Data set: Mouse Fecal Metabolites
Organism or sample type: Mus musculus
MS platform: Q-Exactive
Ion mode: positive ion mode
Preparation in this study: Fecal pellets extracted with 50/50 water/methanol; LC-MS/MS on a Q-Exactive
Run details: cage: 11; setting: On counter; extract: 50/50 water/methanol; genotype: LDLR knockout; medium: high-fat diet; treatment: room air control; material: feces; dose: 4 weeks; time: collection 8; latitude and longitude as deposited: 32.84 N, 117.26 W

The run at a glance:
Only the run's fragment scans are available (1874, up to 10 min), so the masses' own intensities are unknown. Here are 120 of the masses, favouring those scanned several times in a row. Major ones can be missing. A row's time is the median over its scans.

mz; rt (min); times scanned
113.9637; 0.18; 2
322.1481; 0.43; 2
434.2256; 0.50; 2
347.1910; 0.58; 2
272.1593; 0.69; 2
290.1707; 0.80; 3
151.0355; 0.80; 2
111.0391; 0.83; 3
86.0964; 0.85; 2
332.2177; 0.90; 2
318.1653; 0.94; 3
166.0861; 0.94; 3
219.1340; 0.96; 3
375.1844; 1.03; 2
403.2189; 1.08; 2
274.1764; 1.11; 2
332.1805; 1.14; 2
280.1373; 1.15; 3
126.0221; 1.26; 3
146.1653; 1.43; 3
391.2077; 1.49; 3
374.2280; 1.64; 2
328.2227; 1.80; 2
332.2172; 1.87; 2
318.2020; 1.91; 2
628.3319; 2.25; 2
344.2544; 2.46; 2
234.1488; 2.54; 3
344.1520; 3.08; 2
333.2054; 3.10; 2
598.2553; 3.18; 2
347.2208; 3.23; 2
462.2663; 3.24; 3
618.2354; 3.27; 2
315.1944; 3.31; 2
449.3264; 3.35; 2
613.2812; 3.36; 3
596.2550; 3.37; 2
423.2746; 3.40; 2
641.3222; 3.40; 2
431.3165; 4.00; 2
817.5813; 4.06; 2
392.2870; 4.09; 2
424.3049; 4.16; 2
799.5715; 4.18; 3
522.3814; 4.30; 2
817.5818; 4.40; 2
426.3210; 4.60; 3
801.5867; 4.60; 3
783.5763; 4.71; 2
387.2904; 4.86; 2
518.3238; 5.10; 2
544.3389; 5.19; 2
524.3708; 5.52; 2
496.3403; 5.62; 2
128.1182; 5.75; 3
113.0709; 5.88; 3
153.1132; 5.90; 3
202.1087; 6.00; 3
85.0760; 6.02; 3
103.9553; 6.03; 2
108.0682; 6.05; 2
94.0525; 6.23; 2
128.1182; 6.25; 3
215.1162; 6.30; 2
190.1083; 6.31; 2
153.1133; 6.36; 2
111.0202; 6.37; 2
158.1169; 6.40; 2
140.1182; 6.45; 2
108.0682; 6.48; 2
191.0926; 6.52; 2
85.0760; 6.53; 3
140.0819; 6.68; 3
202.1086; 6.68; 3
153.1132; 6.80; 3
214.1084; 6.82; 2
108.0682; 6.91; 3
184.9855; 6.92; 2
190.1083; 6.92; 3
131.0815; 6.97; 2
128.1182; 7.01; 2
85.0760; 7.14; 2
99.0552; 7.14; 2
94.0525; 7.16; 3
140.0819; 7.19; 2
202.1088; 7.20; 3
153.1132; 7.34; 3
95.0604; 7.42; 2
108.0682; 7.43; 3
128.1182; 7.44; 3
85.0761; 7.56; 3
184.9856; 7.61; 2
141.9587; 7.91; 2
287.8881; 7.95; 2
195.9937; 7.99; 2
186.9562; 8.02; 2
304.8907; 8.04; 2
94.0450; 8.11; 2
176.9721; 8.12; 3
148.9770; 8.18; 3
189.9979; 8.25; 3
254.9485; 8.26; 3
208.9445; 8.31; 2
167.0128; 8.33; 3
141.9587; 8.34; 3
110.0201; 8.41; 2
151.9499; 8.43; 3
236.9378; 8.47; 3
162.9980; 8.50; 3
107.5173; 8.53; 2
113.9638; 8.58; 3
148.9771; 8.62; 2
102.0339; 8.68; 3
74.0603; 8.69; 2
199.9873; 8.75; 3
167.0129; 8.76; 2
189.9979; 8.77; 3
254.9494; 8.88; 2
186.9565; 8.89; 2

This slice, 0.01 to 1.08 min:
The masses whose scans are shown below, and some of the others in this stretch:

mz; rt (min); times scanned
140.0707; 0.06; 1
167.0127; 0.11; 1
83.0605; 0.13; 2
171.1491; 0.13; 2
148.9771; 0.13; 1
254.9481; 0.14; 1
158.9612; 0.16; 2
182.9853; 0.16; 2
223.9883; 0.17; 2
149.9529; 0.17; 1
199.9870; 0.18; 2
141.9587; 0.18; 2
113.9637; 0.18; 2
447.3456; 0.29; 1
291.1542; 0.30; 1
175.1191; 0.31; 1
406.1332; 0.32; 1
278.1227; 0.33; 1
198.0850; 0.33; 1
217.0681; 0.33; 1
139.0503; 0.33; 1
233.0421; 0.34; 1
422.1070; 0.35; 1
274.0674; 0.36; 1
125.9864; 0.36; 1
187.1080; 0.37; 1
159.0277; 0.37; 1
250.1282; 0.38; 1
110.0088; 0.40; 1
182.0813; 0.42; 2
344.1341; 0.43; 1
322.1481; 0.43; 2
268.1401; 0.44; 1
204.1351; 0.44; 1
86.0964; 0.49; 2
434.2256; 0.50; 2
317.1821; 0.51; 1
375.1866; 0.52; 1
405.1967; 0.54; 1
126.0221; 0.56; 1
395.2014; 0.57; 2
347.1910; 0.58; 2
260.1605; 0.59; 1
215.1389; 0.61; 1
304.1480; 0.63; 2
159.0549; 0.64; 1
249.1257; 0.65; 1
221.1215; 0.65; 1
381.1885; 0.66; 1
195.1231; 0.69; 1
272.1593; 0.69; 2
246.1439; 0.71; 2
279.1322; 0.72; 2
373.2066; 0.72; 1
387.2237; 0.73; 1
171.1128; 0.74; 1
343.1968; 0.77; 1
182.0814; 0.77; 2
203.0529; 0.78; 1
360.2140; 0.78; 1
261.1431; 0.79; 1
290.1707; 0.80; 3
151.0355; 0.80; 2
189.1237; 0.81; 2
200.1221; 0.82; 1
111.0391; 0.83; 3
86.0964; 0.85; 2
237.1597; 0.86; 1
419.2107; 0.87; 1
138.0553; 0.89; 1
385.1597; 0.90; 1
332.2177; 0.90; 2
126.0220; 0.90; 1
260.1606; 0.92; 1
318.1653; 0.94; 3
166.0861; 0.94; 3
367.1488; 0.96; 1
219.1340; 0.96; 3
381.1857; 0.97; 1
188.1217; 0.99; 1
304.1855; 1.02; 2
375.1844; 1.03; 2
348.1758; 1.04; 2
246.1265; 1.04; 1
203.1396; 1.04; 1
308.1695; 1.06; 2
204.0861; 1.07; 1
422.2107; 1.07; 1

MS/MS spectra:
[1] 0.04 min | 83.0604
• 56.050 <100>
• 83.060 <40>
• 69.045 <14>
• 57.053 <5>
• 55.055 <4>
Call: C4H7N2+; most likely C4H6N2 as [M+H]+. No structure assigned. Estimated probability 0.83.
Annotated peaks:
  m/z 56.050 C3H6N+ (loss of HCN)
  m/z 69.045 C3H5N2+ (loss of CH2)
  m/z 83.060 C4H7N2+ precursor
Chance of each structure for C4H6N2 [M+H]+:
  Fomepizole, Cc1cn[nH]c1 29%
  4-methylimidazole, Cc1cnc[nH]1 8%
  1-Methylimidazole, Cn1ccnc1 8%
  2-Methylimidazole, Cc1ncc[nH]1 4%
  other 51%

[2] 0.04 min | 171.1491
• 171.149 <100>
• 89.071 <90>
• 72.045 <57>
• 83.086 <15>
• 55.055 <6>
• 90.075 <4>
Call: C9H19N2O+; most likely C9H18N2O as [M+H]+. No structure assigned. Estimated probability 0.90.
Annotated peaks:
  m/z 55.055 C4H7+ (loss of C5H12N2O)
  m/z 72.045 C3H6NO+ (loss of C6H13N)
  m/z 83.086 C6H11+ (loss of C3H8N2O)
  m/z 89.071 C3H9N2O+ (loss of C6H10)
  m/z 171.149 C9H19N2O+ precursor
Chance of each structure for C9H18N2O [M+H]+:
  3-Cyclohexyl-1,1-dimethylurea, CN(C)C(=O)NC1CCCCC1 14%
  other 86%

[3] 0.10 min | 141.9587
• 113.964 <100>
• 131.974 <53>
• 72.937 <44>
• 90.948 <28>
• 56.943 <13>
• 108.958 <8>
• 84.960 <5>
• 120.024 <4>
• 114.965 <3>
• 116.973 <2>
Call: Reads as inorganic or metal-containing ion. Estimated probability 0.80.

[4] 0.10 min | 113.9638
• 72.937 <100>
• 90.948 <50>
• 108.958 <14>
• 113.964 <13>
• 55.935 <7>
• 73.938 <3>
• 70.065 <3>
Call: Probably not a sample metabolite as such: iron adduct ion, FeC2H4NO+. Estimated probability 0.97.

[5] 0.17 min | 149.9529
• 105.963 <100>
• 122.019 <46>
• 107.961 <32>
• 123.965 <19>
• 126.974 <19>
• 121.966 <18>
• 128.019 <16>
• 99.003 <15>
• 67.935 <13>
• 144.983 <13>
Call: Reads as inorganic or metal-containing ion. Estimated probability 0.80.

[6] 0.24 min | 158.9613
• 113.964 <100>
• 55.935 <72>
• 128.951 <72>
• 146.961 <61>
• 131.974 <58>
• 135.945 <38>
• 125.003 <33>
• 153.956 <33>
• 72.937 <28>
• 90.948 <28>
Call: Reads as inorganic or metal-containing ion. Estimated probability 0.80.

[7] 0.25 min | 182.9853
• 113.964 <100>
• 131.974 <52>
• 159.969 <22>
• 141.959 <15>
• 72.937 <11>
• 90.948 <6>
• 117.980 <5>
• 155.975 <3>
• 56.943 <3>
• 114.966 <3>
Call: Reads as inorganic or metal-containing ion. Estimated probability 0.80.

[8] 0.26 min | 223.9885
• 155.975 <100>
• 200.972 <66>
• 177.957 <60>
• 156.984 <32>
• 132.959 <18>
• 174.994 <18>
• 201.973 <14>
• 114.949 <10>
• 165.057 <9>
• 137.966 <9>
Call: Reads as inorganic or metal-containing ion. Estimated probability 0.80.

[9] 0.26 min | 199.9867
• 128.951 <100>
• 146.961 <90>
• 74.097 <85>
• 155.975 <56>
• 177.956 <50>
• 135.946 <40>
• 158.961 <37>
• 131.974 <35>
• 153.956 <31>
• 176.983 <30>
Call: Reads as inorganic or metal-containing ion. Estimated probability 0.80.

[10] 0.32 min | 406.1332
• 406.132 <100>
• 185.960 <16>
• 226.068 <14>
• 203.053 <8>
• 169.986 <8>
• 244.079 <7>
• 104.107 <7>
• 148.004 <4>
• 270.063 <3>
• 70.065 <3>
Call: Best ion formula, uncertain: C14H25NNaO11+. Estimated probability 0.72.
Annotated peaks:
  m/z 70.065 C4H8N+
  m/z 104.107 C5H14NO+
  m/z 203.053 C6H12NaO6+
  m/z 226.068 C8H13NNaO5+ (loss of C6H12O6)
  m/z 244.079 C8H15NNaO6+ (loss of C6H10O5)
  m/z 406.132 C14H25NNaO11+ precursor

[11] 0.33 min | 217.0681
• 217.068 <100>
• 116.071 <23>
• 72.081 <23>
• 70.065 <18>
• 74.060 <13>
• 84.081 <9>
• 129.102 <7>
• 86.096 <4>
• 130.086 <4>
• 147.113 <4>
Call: Low-mass fragments fit 74.060 C3H8NO+, 70.065 C4H8N+. Possible markers: 70.065 (proline immonium). No formula scored well. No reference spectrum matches.

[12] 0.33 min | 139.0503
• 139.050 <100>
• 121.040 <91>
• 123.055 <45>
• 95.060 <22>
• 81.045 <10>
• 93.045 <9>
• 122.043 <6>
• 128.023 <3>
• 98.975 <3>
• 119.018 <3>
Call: [M+H]+ of C6H6N2O2, probably Urocanic acid, O=C(O)C=Cc1cnc[nH]1. Estimated probability 0.89. Class: Azoles.
Annotated peaks:
  m/z 81.045 C4H5N2+ (loss of C2H2O2)
  m/z 93.045 C5H5N2+ (loss of CH2O2)
  m/z 95.060 C5H7N2+ (loss of CO2)
  m/z 121.040 C6H5N2O+ (loss of H2O)
  m/z 139.050 C6H7N2O2+ precursor
Chance of each structure for C6H6N2O2 [M+H]+:
  Urocanic acid, O=C(O)C=Cc1cnc[nH]1 89%
  other 11%

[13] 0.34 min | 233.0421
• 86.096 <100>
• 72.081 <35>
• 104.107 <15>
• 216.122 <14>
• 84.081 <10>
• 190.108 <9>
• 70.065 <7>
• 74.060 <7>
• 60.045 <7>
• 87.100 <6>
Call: Low-mass fragments fit 84.081 C5H10N+, 74.060 C3H8NO+, 72.081 C4H10N+, 70.065 C4H8N+, 60.045 C2H6NO+. No formula scored well. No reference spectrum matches.

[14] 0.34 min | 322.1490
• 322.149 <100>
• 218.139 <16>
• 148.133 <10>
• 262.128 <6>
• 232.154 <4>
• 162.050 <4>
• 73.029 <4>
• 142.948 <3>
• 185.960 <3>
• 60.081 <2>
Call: Best ion formula, uncertain: C13H24NO8+. Estimated probability 0.75.
Annotated peaks:
  m/z 60.081 C3H10N+
  m/z 73.029 C3H5O2+
  m/z 148.133 C7H18NO2+ (loss of C6H6O6)
  m/z 218.139 C10H20NO4+ (loss of C3H4O4)
  m/z 232.154 C11H22NO4+ (loss of C2H2O4)
  m/z 262.128 C11H20NO6+ (loss of C2H4O2)
  m/z 322.149 C13H24NO8+ precursor

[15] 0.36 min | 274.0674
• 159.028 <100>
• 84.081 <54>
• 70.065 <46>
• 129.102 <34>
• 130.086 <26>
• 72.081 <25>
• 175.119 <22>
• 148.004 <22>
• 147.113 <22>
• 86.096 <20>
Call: Low-mass fragments fit 86.096 C5H12N+, 84.081 C5H10N+, 72.081 C4H10N+, 70.065 C4H8N+. Possible markers: 86.096 (leucine or isoleucine immonium), 84.081 (lysine or pipecolate immonium), 70.065 (proline immonium). Candidate ion formulas, none certain: C9H12N3O7+, score 0.17. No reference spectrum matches.

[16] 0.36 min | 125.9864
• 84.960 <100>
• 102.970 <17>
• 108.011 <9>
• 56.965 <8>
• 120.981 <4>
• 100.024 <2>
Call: Probably not a sample metabolite as such: calcium adduct ion, CaC3H4NO2+. Estimated probability 0.65.

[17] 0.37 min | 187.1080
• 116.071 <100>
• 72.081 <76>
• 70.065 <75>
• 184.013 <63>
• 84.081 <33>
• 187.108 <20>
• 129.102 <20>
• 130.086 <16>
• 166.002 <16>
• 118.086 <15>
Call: [M+H]+ of C8H14N2O3; probably Alanyl-proline, CC(N)C(=O)N1CCCC1C(=O)O or a near isomer. Estimated probability 0.73. Class: Carboxylic acids and derivatives.
Annotated peaks:
  m/z 70.065 C4H8N+ (loss of C4H7NO3)
  m/z 72.081 C4H10N+ (loss of C4H5NO3)
  m/z 84.081 C5H10N+ (loss of C3H5NO3)
  m/z 116.071 C5H10NO2+ (loss of C3H5NO)
  m/z 118.086 C5H12NO2+ (loss of C3H3NO)
  m/z 129.102 C6H13N2O+ (loss of C2H2O2)
  m/z 130.086 C6H12NO2+ (loss of C2H3NO)
  m/z 187.108 C8H15N2O3+ precursor

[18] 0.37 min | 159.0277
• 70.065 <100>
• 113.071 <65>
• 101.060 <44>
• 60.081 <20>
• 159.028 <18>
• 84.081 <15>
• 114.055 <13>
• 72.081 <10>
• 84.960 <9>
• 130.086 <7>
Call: No formula scored well. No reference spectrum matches.

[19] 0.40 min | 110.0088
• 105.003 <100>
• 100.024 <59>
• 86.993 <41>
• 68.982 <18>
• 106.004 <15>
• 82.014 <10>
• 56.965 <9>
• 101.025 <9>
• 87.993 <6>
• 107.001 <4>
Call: Probably not a sample metabolite as such: magnesium adduct ion, MgC3H4NO2+. Estimated probability 0.96.

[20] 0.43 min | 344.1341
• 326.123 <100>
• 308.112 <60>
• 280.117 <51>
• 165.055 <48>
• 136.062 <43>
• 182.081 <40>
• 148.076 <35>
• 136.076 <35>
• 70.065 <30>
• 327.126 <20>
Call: Tentatively N-Fructosyl tyrosine, O=C(O)C(Cc1ccc(O)cc1)NCC1(O)OC(CO)C(O)C1O or a related isomer (C15H21NO8, [M+H]+). Estimated probability 0.54. Class: Carboxylic acids and derivatives.
Annotated peaks:
  m/z 70.065 C4H8N+
  m/z 136.076 C8H10NO+
  m/z 148.076 C9H10NO+ (loss of C6H12O7)
  m/z 165.055 C9H9O3+ (loss of C6H13NO5)
  m/z 182.081 C9H12NO3+ (loss of C6H10O5)
  m/z 280.117 C14H18NO5+ (loss of CH2O2 + H2O)
  m/z 308.112 C15H18NO6+ (loss of 2 H2O)
  m/z 326.123 C15H20NO7+ (loss of H2O)

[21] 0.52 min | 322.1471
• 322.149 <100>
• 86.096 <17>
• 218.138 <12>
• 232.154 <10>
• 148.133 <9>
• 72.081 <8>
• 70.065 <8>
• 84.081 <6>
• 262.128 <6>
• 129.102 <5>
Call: C13H24NO8+; most likely C13H24NO8 as [M]+. No structure assigned. Estimated probability 0.79.
Annotated peaks:
  m/z 70.065 C4H8N+
  m/z 72.081 C4H10N+
  m/z 84.081 C5H10N+
  m/z 86.096 C5H12N+
  m/z 148.133 C7H18NO2+ (loss of C6H6O6)
  m/z 218.138 C10H20NO4+ (loss of C3H4O4)
  m/z 232.154 C11H22NO4+ (loss of C2H2O4)
  m/z 262.128 C11H20NO6+ (loss of C2H4O2)
  m/z 322.149 C13H24NO8+ precursor
Chance of each structure for C13H24NO8 [M]+:
  C[N+](C)(C)CCOCCOC(=O)CC(O)(CC(=O)O)C(=O)O (in silico) 15%
  other 85%

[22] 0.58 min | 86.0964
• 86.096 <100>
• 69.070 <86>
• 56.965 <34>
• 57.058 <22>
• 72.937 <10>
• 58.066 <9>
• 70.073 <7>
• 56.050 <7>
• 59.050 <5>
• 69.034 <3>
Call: C5H12N+; most likely C5H11N as [M+H]+. No structure assigned. This scan alone may not settle the call. Estimated probability 0.70.
Annotated peaks:
  m/z 56.050 C3H6N+ (loss of C2H6)
  m/z 58.066 C3H8N+ (loss of C2H4)
  m/z 69.070 C5H9+ (loss of NH3)
  m/z 86.096 C5H12N+ precursor
Chance of each structure for C5H11N [M+H]+:
  Piperidine, C1CCNCC1 14%
  pentan-2-imine, CCCC(C)=N 6%
  other 80%

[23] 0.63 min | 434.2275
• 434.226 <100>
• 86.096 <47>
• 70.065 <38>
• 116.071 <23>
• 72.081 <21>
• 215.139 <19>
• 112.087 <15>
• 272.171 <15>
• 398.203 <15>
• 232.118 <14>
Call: C17H32N5O8+; most likely C17H31N5O8 as [M+H]+. No structure assigned. Estimated probability 0.87. Class: Carboxylic acids and derivatives.
Annotated peaks:
  m/z 70.065 C4H8N+
  m/z 72.081 C4H10N+
  m/z 86.096 C5H12N+
  m/z 112.087 C5H10N3+
  m/z 116.071 C5H10NO2+
  m/z 215.139 C10H19N2O3+
  m/z 272.171 C11H22N5O3+ (loss of C6H10O5)
  m/z 398.203 C17H28N5O6+ (loss of 2 H2O)
  m/z 434.226 C17H32N5O8+ precursor
Chance of each structure for C17H31N5O8 [M+H]+:
  N=C(N)NCCCC(NCC(=O)C(O)C(O)C(O)CO)C(=O)N1CCCC1C(=O)O (in silico) 15%
  other 85%

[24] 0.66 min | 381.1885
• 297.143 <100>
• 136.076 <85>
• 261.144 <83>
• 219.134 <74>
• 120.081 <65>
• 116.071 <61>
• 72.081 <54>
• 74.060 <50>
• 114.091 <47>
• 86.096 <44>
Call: C15H29N2O9+; most likely C15H28N2O9 as [M+H]+. No structure assigned. This scan alone may not settle the call. Estimated probability 0.78.
Annotated peaks:
  m/z 72.081 C4H10N+
  m/z 74.060 C3H8NO+
  m/z 86.096 C5H12N+
  m/z 114.091 C6H12NO+
  m/z 116.071 C5H10NO2+
  m/z 120.081 C8H10N+
  m/z 136.076 C8H10NO+
  m/z 219.134 C9H19N2O4+ (loss of C6H10O5)
  m/z 261.144 C11H21N2O5+ (loss of C4H8O4)
  m/z 297.143 C14H21N2O5+

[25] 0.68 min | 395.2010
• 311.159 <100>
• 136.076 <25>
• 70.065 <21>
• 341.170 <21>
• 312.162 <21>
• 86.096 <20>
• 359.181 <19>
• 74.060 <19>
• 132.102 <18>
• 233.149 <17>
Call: C16H31N2O9+; most likely C16H30N2O9 as [M+H]+. No structure assigned. Estimated probability 0.73.
Annotated peaks:
  m/z 70.065 C4H8N+
  m/z 74.060 C3H8NO+
  m/z 86.096 C5H12N+
  m/z 132.102 C6H14NO2+
  m/z 136.076 C8H10NO+
  m/z 233.149 C10H21N2O4+ (loss of C6H10O5)
  m/z 311.159 C15H23N2O5+
  m/z 341.170 C16H25N2O6+ (loss of 3 H2O)
  m/z 359.181 C16H27N2O7+ (loss of 2 H2O)

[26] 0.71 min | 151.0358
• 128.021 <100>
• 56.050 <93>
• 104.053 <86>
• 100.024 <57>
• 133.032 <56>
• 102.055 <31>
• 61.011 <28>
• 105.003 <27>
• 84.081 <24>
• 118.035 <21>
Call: Probably not a sample metabolite as such: magnesium adduct ion, MgC5H7N2O2+. This scan alone may not settle the call. Estimated probability 0.77.

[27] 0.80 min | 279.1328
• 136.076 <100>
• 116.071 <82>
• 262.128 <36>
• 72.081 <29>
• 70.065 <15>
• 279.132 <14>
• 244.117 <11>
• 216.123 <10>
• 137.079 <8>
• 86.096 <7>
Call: [M+H]+ of C14H18N2O4; probably tyrosyl-proline, NC(Cc1ccc(O)cc1)C(=O)N1CCCC1C(=O)O or a near isomer. Estimated probability 0.90. Class: Carboxylic acids and derivatives.
Annotated peaks:
  m/z 70.065 C4H8N+
  m/z 72.081 C4H10N+
  m/z 86.096 C5H12N+ (loss of C9H7NO4)
  m/z 116.071 C5H10NO2+ (loss of C9H9NO2)
  m/z 136.076 C8H10NO+ (loss of C6H9NO3)
  m/z 279.132 C14H19N2O4+ precursor

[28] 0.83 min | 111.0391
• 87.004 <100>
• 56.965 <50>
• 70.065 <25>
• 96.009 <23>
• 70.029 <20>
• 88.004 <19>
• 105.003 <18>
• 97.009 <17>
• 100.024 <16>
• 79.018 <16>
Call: No formula scored well. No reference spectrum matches.

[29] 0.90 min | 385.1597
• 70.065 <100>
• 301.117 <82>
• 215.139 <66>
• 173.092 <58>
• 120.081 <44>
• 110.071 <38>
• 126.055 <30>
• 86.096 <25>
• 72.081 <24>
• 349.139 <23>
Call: Best ion formula, uncertain: C17H25N2O8+. Estimated probability 0.54.
Annotated peaks:
  m/z 70.065 C4H8N+
  m/z 72.081 C4H10N+
  m/z 86.096 C5H12N+
  m/z 120.081 C8H10N+
  m/z 126.055 C6H8NO2+
  m/z 173.092 C7H13N2O3+
  m/z 215.139 C10H19N2O3+ (loss of C7H6O5)
  m/z 301.117 C16H17N2O4+
  m/z 349.139 C17H21N2O6+ (loss of 2 H2O)
Chance of each structure for C17H24N2O8 [M+H]+:
  O=C(CNC1C(O)OC(CO)C(O)C1O)NC(Cc1ccccc1)C(=O)O (in silico) 7%
  O=C(CNCC1(O)OC(CO)C(O)C1O)NC(Cc1ccccc1)C(=O)O (in silico) 4%
  other 89%

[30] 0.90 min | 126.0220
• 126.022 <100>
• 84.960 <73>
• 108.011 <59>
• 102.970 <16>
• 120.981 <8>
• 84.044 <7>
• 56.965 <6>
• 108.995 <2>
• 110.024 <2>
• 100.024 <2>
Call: Best structure, with high confidence: Taurine, NCCS(=O)(=O)O (C2H7NO3S, [M+H]+).

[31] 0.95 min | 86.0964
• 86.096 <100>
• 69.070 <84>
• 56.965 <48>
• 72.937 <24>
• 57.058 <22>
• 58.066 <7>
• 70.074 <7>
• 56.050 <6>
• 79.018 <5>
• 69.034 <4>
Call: C5H12N+; most likely C5H11N as [M+H]+. No structure assigned. Estimated probability 0.75.
Annotated peaks:
  m/z 56.050 C3H6N+ (loss of C2H6)
  m/z 58.066 C3H8N+ (loss of C2H4)
  m/z 69.070 C5H9+ (loss of NH3)
  m/z 86.096 C5H12N+ precursor
Chance of each structure for C5H11N [M+H]+:
  Piperidine, C1CCNCC1 8%
  pentan-2-imine, CCCC(C)=N 7%
  other 85%

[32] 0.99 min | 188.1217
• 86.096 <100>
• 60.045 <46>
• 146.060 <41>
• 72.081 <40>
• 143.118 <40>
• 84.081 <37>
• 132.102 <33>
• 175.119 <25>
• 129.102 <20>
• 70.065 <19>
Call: Low-mass fragments fit 86.096 C5H12N+, 84.081 C5H10N+, 72.081 C4H10N+, 70.065 C4H8N+. Possible markers: 86.096 (leucine or isoleucine immonium), 84.081 (lysine or pipecolate immonium), 70.065 (proline immonium). No formula scored well. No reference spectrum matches.

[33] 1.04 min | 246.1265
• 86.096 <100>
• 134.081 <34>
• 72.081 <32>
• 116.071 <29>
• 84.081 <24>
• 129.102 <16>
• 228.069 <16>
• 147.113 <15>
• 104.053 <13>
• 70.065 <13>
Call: Low-mass fragments fit 116.071 C5H10NO2+, 86.096 C5H12N+, 84.081 C5H10N+, 72.081 C4H10N+, 70.065 C4H8N+. Possible markers: 86.096 (leucine or isoleucine immonium), 84.081 (lysine or pipecolate immonium). No formula scored well. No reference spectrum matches.

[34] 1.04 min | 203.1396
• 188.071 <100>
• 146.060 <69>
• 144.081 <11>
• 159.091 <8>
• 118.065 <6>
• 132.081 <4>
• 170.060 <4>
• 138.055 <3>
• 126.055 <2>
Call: Best ion formula, uncertain: C9H19N2O3+. Much of the strong signal is not assigned to this ion.

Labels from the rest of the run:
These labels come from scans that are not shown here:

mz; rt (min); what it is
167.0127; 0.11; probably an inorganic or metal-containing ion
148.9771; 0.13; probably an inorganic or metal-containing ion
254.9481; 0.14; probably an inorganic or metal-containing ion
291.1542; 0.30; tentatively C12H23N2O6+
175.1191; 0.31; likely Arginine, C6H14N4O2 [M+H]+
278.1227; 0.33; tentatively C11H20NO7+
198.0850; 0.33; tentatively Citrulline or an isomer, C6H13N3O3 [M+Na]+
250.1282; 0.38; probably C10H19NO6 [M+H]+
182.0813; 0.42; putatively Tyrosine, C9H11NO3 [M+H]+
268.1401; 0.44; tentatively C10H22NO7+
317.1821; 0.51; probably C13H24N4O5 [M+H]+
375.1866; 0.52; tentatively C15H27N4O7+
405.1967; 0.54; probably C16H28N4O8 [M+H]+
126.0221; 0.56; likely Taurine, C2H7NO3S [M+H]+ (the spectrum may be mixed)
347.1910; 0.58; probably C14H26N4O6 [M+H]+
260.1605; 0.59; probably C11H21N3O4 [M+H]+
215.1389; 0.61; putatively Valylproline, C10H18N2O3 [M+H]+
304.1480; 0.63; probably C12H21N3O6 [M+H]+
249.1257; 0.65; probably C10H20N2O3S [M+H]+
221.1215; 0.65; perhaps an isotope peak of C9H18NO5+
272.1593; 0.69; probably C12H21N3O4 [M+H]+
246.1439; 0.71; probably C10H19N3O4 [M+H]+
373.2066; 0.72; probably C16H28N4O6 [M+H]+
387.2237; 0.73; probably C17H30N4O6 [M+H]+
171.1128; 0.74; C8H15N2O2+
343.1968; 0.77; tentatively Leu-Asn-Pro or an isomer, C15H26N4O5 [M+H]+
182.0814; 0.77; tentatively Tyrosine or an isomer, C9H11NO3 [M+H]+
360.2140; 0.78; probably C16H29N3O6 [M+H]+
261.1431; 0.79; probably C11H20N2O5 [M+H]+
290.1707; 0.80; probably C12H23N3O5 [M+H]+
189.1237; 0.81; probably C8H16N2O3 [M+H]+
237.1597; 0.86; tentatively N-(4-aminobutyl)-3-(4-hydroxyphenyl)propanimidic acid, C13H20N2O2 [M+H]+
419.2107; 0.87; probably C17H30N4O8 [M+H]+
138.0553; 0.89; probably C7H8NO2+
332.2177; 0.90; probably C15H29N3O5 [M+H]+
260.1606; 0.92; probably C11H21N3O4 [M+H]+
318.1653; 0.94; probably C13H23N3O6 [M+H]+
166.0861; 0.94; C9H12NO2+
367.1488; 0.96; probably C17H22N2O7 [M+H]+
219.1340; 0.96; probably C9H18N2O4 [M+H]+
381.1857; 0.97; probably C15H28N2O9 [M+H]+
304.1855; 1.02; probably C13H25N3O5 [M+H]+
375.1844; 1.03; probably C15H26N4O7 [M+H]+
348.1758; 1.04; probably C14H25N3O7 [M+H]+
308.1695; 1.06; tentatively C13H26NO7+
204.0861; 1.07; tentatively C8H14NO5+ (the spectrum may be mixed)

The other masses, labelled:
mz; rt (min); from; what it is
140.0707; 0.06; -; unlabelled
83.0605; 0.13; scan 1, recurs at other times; probably C4H6N2 [M+H]+ (perhaps background, or a peak's tail)
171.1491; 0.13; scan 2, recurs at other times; probably C9H18N2O [M+H]+ (perhaps background, or a peak's tail)
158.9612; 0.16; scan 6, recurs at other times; probably an inorganic or metal-containing ion (perhaps background, or a peak's tail)
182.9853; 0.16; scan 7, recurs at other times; probably an inorganic or metal-containing ion (perhaps background, or a peak's tail)
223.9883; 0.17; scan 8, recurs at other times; probably an inorganic or metal-containing ion (perhaps background, or a peak's tail)
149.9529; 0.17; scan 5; probably an inorganic or metal-containing ion
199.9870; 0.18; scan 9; probably an inorganic or metal-containing ion
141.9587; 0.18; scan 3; probably an inorganic or metal-containing ion
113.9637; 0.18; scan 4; probably an iron adduct ion
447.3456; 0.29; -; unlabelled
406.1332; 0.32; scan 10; tentatively C14H25NNaO11+
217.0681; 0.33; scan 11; unlabelled
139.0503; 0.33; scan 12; likely Urocanic acid, C6H6N2O2 [M+H]+
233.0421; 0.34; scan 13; unlabelled
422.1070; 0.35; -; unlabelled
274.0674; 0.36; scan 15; unlabelled
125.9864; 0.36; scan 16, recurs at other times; probably a calcium adduct ion (perhaps background, or a peak's tail)
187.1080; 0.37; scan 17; likely Alanyl-proline or an isomer, C8H14N2O3 [M+H]+
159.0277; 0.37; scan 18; unlabelled
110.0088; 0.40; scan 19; probably a magnesium adduct ion
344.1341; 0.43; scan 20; tentatively N-Fructosyl tyrosine or an isomer, C15H21NO8 [M+H]+
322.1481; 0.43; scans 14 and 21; probably C13H24NO8 [M]+
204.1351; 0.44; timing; probably [M+NH4]+ of the molecule that gives 187.1080 (likely Alanyl-proline or an isomer)
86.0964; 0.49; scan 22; probably C5H11N [M+H]+
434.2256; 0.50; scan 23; probably C17H31N5O8 [M+H]+
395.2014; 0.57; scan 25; probably C16H30N2O9 [M+H]+
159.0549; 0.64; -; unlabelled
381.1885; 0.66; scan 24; probably C15H28N2O9 [M+H]+
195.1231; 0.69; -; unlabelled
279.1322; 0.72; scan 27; likely tyrosyl-proline or an isomer, C14H18N2O4 [M+H]+
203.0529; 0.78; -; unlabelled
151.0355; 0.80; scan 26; probably a magnesium adduct ion
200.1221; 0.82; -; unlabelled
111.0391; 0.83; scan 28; unlabelled
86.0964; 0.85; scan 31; probably C5H11N [M+H]+
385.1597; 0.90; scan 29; tentatively C17H25N2O8+
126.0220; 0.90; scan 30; likely Taurine, C2H7NO3S [M+H]+
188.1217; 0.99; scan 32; unlabelled
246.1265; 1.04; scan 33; unlabelled
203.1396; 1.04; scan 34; tentatively C9H19N2O3+ (the spectrum may be mixed)
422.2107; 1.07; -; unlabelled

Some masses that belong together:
- At 0.37 min, 2 masses probably come from one molecule, likely Alanyl-proline or an isomer (C8H14N2O3): 187.1080 [M+H]+ and 204.1351 [M+NH4]+.